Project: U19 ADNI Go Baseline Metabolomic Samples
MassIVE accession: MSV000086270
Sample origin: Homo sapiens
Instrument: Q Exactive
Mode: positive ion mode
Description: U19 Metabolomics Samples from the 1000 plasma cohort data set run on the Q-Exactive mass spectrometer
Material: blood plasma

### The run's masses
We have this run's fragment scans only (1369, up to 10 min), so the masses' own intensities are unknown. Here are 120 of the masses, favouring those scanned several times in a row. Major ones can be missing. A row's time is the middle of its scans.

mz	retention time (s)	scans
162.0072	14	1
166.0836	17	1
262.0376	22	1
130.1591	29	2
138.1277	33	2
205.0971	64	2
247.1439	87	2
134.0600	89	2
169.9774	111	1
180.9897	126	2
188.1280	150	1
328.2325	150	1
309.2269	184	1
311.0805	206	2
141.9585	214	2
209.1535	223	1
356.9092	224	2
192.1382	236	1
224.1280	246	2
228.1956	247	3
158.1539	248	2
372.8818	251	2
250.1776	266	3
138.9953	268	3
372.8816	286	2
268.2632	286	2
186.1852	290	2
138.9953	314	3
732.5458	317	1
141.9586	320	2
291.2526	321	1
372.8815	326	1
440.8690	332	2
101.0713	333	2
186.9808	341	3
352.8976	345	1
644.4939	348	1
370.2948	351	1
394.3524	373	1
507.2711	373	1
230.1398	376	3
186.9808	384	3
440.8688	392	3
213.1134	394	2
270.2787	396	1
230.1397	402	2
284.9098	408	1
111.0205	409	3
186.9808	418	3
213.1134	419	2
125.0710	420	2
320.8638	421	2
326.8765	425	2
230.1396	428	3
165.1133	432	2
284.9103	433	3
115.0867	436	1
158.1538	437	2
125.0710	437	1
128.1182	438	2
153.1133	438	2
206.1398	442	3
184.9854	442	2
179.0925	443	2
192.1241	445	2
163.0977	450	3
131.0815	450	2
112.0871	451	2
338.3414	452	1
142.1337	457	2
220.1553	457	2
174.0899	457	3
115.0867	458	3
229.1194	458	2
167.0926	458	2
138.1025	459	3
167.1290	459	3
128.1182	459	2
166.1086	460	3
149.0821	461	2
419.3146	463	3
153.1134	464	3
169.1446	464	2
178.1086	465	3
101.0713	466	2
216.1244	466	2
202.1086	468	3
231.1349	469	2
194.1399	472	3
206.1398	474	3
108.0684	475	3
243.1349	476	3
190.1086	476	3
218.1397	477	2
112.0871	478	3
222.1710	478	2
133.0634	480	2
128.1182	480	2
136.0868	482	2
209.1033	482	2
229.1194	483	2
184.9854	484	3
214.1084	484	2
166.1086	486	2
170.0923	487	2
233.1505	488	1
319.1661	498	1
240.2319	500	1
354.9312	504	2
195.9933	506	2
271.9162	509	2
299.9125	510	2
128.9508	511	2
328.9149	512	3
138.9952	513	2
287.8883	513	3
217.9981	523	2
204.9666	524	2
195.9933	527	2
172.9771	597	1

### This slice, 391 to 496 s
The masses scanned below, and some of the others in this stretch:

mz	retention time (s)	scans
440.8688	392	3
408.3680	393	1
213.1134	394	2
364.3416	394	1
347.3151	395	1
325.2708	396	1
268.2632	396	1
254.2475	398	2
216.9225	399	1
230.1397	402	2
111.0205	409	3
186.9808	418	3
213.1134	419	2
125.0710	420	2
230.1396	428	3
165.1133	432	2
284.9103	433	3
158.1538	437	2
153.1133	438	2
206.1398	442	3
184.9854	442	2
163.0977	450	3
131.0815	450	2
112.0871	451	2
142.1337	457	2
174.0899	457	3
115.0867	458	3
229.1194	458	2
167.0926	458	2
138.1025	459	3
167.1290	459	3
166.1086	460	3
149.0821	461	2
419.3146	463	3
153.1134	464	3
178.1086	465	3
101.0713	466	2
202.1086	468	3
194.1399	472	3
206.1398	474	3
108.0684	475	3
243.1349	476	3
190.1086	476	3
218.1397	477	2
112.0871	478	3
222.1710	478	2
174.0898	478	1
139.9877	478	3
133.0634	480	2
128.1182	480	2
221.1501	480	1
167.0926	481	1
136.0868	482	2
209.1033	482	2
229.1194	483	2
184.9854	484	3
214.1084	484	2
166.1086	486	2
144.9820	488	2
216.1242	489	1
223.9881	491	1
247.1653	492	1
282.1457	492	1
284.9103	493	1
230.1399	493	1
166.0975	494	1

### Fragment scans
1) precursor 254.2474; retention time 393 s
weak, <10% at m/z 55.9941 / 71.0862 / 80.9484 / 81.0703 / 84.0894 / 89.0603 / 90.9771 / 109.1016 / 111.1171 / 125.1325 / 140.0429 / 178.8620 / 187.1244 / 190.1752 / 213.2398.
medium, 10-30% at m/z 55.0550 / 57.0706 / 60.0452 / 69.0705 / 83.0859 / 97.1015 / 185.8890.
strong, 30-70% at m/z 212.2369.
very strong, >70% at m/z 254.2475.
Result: Ion C16H32NO+, likely [M+H]+ of C16H31NO; structure open. (p = 0.78).
Peak assignments:
55.0550: C4H7+
57.0706: C4H9+
60.0452: C2H6NO+
69.0705: C5H9+
71.0862: C5H11+
81.0703: C6H9+
83.0859: C6H11+
97.1015: C7H13+
109.1016: C8H13+
111.1171: C8H15+
125.1325: C9H17+
212.2369: C14H30N+ (loss of C2H2O)
254.2475: precursor

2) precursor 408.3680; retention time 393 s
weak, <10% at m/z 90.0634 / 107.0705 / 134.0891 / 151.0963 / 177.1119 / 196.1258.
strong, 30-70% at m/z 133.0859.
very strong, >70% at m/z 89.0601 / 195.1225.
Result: Tentatively 2-[2-[2-(2-tetradecoxyethoxy)ethoxy]ethoxy]ethanol, CCCCCCCCCCCCCCOCCOCCOCCOCCO or a related isomer (C22H46O5, [M+NH4]+). (p = 0.64). Class: Organooxygen compounds.
Peak assignments:
107.0705: C4H11O3+
151.0963: C6H15O4+
195.1225: C8H19O5+

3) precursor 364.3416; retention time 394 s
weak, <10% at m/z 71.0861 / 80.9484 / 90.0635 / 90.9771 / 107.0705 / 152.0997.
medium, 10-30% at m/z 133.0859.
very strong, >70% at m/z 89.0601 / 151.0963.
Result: Tentatively 2-[2-(2-tetradecoxyethoxy)ethoxy]ethanol, CCCCCCCCCCCCCCOCCOCCOCCO or a related isomer (C20H42O4, [M+NH4]+). (p = 0.52). Class: Organooxygen compounds.
Peak assignments:
107.0705: C4H11O3+
151.0963: C6H15O4+

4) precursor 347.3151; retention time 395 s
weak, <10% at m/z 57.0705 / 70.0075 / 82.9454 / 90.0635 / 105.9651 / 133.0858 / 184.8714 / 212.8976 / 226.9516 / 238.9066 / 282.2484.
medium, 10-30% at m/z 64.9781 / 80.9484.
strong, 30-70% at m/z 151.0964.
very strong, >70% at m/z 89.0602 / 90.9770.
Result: Comes out with scan 3, and the two masses fit one molecule, C20H42O4, as [M+NH4]+ there and [M+H]+ here. So this ion is probably C20H43O4+.
Peak assignments:
151.0964: C6H15O4+

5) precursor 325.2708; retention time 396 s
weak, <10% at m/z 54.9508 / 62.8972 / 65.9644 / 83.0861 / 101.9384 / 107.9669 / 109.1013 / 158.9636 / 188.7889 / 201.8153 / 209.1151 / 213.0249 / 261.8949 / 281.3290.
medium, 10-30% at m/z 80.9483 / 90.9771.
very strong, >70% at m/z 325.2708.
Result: The ion is C18H38NaO3+. This ion alone may not settle the call.

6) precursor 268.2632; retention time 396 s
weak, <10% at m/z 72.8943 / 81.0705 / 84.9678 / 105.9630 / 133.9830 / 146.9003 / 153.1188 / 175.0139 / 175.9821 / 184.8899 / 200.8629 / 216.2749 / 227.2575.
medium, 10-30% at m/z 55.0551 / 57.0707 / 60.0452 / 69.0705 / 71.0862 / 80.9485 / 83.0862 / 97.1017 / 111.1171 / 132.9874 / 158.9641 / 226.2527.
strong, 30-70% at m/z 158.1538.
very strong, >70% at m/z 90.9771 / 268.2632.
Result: Tentative composition C17H34NO+. (p = 0.80).
Candidates for C17H33NO [M+H]+, with the chance of each:
N-[(E)-pentadec-2-enyl]acetamide, CCCCCCCCCCCCC=CCNC(C)=O (0.37)
none of these (0.63)
Peak assignments:
55.0551: C4H7+
57.0707: C4H9+
60.0452: C2H6NO+
69.0705: C5H9+
71.0862: C5H11+
81.0705: C6H9+
83.0862: C6H11+
97.1017: C7H13+
111.1171: C8H15+
158.1538: C9H20NO+
226.2527: C15H32N+ (loss of C2H2O)
268.2632: precursor

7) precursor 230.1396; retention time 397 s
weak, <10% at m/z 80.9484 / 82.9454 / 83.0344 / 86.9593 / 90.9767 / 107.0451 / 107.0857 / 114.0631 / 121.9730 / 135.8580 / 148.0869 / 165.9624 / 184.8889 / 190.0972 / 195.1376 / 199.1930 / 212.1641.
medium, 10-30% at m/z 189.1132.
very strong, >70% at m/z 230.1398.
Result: The ion is C12H16N5+. A better scan would help confirm this.

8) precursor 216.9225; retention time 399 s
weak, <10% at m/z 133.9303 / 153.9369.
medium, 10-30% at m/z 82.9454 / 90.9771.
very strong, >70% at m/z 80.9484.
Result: Likely salt cluster ion: C2O2ClF3Na3+. (p = 0.97)

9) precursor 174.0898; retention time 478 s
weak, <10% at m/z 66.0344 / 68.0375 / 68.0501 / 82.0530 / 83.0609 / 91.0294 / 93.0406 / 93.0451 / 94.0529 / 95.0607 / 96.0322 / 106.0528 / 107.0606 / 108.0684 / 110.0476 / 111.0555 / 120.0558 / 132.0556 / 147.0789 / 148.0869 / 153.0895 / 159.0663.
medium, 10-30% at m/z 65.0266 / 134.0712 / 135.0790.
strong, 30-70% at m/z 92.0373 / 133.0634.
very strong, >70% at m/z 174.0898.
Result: Mass differences fit HCN to 147.0789. By mass alone: 134.0712 C7H8N3+, 132.0556 C7H6N3+, 107.0606 C6H7N2+, 95.0607 C5H7N2+.

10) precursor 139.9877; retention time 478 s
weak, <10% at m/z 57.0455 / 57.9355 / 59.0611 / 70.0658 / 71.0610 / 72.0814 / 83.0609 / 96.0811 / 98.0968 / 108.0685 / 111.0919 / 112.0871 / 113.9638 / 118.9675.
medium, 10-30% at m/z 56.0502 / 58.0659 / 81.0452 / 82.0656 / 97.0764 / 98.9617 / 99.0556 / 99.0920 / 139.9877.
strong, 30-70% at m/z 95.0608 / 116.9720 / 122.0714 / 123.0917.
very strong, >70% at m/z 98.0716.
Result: No annotation.

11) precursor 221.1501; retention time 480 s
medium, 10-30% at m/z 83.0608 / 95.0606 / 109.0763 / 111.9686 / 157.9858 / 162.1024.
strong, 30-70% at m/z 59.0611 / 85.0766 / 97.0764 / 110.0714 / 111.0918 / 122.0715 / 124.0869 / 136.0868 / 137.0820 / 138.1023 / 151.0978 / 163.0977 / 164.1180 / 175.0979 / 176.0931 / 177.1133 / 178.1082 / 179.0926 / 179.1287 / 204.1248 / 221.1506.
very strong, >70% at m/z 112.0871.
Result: Ion C10H17N6+, likely [M+H]+ of C10H16N6; structure open. A better scan would help confirm this. (p = 0.78).
Peak assignments:
59.0611: C2H7N2+
83.0608: C4H7N2+
85.0766: C4H9N2+
95.0606: C5H7N2+
97.0764: C5H9N2+
109.0763: C6H9N2+
110.0714: C5H8N3+
111.0918: C6H11N2+
112.0871: C5H10N3+
122.0715: C6H8N3+ (loss of C4H9N3)
124.0869: C6H10N3+ (loss of C4H7N3)
136.0868: C7H10N3+ (loss of C3H7N3)
137.0820: C6H9N4+ (loss of C4H8N2)
138.1023: C7H12N3+ (loss of C3H5N3)
151.0978: C7H11N4+ (loss of C3H6N2)
162.1024: C9H12N3+ (loss of CH5N3)
163.0977: C8H11N4+ (loss of C2H6N2)
164.1180: C9H14N3+ (loss of CH3N3)
175.0979: C9H11N4+ (loss of CH6N2)
176.0931: C8H10N5+ (loss of C2H7N)
178.1082: C8H12N5+ (loss of C2H5N)
179.1287: C9H15N4+ (loss of CH2N2)
204.1248: C10H14N5+ (loss of NH3)
221.1506: precursor

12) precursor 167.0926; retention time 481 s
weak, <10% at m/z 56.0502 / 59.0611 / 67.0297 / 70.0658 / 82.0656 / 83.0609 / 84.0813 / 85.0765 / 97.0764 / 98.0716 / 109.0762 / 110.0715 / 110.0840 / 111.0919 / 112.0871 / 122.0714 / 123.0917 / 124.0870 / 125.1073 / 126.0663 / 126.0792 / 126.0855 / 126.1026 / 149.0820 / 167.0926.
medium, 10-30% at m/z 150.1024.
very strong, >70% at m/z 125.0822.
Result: Ion C7H11N4O+, likely [M+H]+ of C7H10N4O; structure open. (p = 0.89). Class: Organonitrogen compounds.
Candidates for C7H10N4O [M+H]+, with the chance of each:
CC(=O)Nc1nc(C)nc(C)n1 (in silico) (0.09)
CC(=O)Nc1nnc(C)c(C)n1 (in silico) (0.05)
N-(4-amino-2-methylpyrimidin-5-yl)acetamide, CC(=O)Nc1cnc(C)nc1N (0.04)
none of these (0.82)
Peak assignments:
59.0611: C2H7N2+
109.0762: C6H9N2+ (loss of CH2N2O)
111.0919: C6H11N2+ (loss of CN2O)
122.0714: C6H8N3+ (loss of CH3NO)
124.0870: C6H10N3+ (loss of HNCO)
125.0822: C5H9N4+ (loss of C2H2O)
149.0820: C7H9N4+ (loss of H2O)
167.0926: precursor

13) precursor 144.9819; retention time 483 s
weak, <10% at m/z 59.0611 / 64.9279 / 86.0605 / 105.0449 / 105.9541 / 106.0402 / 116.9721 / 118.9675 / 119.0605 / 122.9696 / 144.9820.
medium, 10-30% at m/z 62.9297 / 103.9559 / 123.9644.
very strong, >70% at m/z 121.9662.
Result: Likely inorganic or metal-containing ion. (p = 0.80)

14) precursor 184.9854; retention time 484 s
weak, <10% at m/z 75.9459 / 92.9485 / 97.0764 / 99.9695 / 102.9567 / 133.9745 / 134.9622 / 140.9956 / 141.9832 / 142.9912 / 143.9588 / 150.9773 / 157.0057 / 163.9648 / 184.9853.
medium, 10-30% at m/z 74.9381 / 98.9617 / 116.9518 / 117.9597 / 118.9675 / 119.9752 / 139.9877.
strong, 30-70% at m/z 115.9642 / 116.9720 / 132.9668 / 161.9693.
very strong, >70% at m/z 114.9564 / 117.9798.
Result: Likely inorganic or metal-containing ion. (p = 0.80)

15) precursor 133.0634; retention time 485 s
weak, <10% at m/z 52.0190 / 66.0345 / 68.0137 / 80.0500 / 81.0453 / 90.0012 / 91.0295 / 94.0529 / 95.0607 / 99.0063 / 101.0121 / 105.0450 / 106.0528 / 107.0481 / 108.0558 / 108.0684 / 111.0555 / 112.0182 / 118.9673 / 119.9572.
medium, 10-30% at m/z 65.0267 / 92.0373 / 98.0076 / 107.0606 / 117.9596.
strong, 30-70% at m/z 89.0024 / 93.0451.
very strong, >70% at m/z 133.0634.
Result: Mass differences fit HCN to 106.0528. By mass alone: 105.0450 C6H5N2+, 95.0607 C5H7N2+, 93.0451 C5H5N2+, 91.0295 C5H3N2+, 80.0500 C5H6N+.

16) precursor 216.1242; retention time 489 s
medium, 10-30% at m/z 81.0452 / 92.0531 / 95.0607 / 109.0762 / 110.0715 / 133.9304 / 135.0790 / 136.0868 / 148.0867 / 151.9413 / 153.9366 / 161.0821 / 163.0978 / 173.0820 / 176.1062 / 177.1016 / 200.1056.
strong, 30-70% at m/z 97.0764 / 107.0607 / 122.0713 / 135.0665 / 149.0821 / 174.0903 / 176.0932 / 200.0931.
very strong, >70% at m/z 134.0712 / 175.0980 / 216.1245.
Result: The ion is C11H14N5+. A better scan would help confirm this. (p = 0.94).
Peak assignments:
81.0452: C4H5N2+
95.0607: C5H7N2+
97.0764: C5H9N2+
107.0607: C6H7N2+
109.0762: C6H9N2+
110.0715: C5H8N3+
122.0713: C6H8N3+ (loss of C5H6N2)
134.0712: C7H8N3+ (loss of C4H6N2)
135.0665: C6H7N4+ (loss of C5H7N)
135.0790: C7H9N3+•
136.0868: C7H10N3+ (loss of C4H4N2)
148.0867: C8H10N3+ (loss of C3H4N2)
149.0821: C7H9N4+ (loss of C4H5N)
161.0821: C8H9N4+ (loss of C3H5N)
163.0978: C8H11N4+ (loss of C3H3N)
173.0820: C9H9N4+ (loss of C2H5N)
174.0903: C9H10N4+•
175.0980: C9H11N4+ (loss of C2H3N)
176.0932: C8H10N5+ (loss of C3H4)
176.1062: C9H12N4+•
177.1016: C8H11N5+•
200.0931: C10H10N5+ (loss of CH4)
200.1056: C11H12N4+•
216.1245: precursor

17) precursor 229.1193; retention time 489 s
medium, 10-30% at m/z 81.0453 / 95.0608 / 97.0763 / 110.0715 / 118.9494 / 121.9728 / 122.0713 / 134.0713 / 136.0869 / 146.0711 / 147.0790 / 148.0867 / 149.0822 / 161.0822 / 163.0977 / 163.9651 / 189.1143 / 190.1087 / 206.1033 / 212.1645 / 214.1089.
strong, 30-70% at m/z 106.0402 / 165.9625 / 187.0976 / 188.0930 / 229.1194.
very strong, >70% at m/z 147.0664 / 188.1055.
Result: Tentative composition C11H13N6+. The call may need more than this one scan. (p = 0.68).
Peak assignments:
81.0453: C4H5N2+
95.0608: C5H7N2+
97.0763: C5H9N2+
106.0402: C5H4N3+
110.0715: C5H8N3+
122.0713: C6H8N3+
134.0713: C7H8N3+ (loss of C4H5N3)
136.0869: C7H10N3+ (loss of C4H3N3)
146.0711: C8H8N3+ (loss of C3H5N3)
147.0664: C7H7N4+ (loss of C4H6N2)
147.0790: C8H9N3+•
148.0867: C8H10N3+ (loss of C3H3N3)
149.0822: C7H9N4+ (loss of C4H4N2)
161.0822: C8H9N4+ (loss of C3H4N2)
163.0977: C8H11N4+ (loss of C3H2N2)
187.0976: C10H11N4+ (loss of CH2N2)
188.0930: C9H10N5+ (loss of C2H3N)
188.1055: C10H12N4+•
189.1143: C10H13N4+ (loss of CN2)
229.1194: precursor

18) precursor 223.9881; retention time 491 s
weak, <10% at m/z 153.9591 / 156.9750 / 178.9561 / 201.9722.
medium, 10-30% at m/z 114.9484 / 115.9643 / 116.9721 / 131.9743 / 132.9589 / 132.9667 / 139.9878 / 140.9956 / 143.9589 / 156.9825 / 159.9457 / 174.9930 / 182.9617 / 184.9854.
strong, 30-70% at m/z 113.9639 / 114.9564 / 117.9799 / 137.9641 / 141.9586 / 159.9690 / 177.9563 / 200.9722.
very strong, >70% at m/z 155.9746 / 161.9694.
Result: Likely inorganic or metal-containing ion. (p = 0.80)

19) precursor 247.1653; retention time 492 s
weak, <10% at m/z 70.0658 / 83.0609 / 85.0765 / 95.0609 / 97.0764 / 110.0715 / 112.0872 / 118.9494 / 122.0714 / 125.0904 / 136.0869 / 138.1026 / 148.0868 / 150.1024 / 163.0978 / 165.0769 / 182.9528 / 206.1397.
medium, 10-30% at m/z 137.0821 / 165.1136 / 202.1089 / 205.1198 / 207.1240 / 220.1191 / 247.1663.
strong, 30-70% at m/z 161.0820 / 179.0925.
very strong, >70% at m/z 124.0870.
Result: The ion at 124.0870 would be the monomer if this is a proton-bound dimer. Mass differences fit C3H6 to 205.1198, C2H7N to 202.1089. By mass alone: 165.1136 C8H13N4+, 163.0978 C8H11N4+, 161.0820 C8H9N4+, 150.1024 C8H12N3+, 148.0868 C8H10N3+, 138.1026 C7H12N3+, 137.0821 C6H9N4+, 124.0870 C6H10N3+, 112.0872 C5H10N3+, 97.0764 C5H9N2+, 83.0609 C4H7N2+.

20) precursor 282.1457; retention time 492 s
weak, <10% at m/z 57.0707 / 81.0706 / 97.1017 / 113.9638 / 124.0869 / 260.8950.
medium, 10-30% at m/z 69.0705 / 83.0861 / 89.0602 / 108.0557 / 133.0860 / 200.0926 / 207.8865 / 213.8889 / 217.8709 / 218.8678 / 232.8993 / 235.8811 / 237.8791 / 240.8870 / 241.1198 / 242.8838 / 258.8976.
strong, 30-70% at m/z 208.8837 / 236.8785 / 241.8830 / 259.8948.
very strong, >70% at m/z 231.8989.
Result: By mass alone: 133.0860 C6H13O3+, 124.0869 C6H10N3+, 108.0557 C5H6N3+, 97.1017 C7H13+, 89.0602 C4H9O2+.

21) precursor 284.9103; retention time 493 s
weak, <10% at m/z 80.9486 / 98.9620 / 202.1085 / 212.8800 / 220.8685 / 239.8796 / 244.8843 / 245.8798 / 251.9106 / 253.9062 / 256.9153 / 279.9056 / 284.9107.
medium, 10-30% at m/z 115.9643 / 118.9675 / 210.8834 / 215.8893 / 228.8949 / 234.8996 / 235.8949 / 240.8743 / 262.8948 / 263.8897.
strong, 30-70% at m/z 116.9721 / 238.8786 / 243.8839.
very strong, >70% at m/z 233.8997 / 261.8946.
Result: Likely inorganic or metal-containing ion. (p = 0.80)

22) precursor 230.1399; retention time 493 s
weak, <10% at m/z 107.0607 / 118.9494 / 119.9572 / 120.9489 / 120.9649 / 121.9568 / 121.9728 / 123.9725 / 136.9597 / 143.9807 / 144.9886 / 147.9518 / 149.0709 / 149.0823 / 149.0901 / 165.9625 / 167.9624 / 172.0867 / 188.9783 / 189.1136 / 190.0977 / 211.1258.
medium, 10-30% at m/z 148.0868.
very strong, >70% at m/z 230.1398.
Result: The ion is C12H16N5+. A better scan would help confirm this.

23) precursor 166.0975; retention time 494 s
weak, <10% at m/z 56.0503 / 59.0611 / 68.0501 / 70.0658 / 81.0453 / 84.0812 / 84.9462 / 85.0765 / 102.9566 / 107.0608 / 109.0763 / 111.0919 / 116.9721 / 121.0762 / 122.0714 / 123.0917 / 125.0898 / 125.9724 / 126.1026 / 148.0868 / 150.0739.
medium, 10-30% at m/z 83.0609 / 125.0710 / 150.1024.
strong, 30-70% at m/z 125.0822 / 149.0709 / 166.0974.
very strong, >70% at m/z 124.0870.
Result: Ion C8H12N3O+, likely [M+H]+ of C8H11N3O; structure open. (p = 0.82).
Peak assignments:
59.0611: C2H7N2+
83.0609: C4H7N2+ (loss of C4H5NO)
109.0763: C6H9N2+ (loss of C2H3NO)
111.0919: C6H11N2+ (loss of C2HNO)
121.0762: C7H9N2+ (loss of CH3NO)
122.0714: C6H8N3+ (loss of C2H4O)
123.0917: C7H11N2+ (loss of HNCO)
124.0870: C6H10N3+ (loss of C2H2O)
125.0710: C6H9N2O+ (loss of C2H3N)
148.0868: C8H10N3+ (loss of H2O)
149.0709: C8H9N2O+ (loss of NH3)
166.0974: precursor

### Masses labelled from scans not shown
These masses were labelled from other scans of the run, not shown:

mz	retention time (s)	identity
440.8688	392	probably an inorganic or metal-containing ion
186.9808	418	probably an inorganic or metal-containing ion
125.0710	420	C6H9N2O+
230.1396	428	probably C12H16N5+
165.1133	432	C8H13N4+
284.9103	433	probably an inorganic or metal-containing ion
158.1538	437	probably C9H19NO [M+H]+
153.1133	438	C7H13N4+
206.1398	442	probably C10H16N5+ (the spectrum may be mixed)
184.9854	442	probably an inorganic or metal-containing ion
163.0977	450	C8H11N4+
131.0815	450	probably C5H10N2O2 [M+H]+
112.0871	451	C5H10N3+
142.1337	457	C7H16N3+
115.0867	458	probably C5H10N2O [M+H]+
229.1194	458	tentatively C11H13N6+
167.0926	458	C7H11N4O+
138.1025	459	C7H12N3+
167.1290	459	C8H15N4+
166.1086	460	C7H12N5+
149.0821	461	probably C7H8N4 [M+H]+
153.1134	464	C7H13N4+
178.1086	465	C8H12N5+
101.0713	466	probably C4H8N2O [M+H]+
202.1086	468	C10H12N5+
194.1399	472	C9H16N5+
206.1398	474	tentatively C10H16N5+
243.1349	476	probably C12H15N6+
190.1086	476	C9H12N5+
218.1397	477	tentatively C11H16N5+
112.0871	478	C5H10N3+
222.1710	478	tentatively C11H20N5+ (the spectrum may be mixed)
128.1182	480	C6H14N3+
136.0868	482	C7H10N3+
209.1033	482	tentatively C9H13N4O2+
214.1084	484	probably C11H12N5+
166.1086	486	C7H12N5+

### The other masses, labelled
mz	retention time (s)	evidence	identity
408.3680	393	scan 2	tentatively 2-[2-[2-(2-tetradecoxyethoxy)ethoxy]ethoxy]ethanol or an isomer, C22H46O5 [M+NH4]+, usually a lab contaminant
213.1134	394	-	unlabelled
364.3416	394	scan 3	tentatively 2-[2-(2-tetradecoxyethoxy)ethoxy]ethanol or an isomer, C20H42O4 [M+NH4]+, usually a lab contaminant
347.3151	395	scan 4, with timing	probably [M+H]+ of the molecule that gives 364.3416 (tentatively 2-[2-(2-tetradecoxyethoxy)ethoxy]ethanol or an isomer), usually a lab contaminant
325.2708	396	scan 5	probably C18H38NaO3+
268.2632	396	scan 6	tentatively C17H34NO+
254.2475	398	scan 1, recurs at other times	probably C16H31NO [M+H]+ (perhaps background, or a peak's tail)
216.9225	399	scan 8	probably a salt cluster ion
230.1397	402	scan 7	probably C12H16N5+
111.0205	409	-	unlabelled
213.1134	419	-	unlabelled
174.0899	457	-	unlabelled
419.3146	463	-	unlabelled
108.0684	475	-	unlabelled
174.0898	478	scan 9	unlabelled
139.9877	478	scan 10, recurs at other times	unlabelled (perhaps background, or a peak's tail)
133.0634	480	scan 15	unlabelled
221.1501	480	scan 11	probably C10H16N6 [M+H]+
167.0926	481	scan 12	probably C7H10N4O [M+H]+
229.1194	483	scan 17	tentatively C11H13N6+
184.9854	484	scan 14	probably an inorganic or metal-containing ion
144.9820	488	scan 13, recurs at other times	probably an inorganic or metal-containing ion (perhaps background, or a peak's tail)
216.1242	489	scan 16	probably C11H14N5+
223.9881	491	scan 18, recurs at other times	probably an inorganic or metal-containing ion (perhaps background, or a peak's tail)
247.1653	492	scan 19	unlabelled
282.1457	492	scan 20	unlabelled
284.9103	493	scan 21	probably an inorganic or metal-containing ion
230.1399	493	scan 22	probably C12H16N5+
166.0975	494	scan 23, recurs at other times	probably C8H11N3O [M+H]+ (perhaps background, or a peak's tail)

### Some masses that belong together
- At 394 s, 2 masses probably come from one molecule, tentatively 2-[2-(2-tetradecoxyethoxy)ethoxy]ethanol or an isomer (C20H42O4), usually a lab contaminant: 364.3416 [M+NH4]+ and 347.3151 [M+H]+.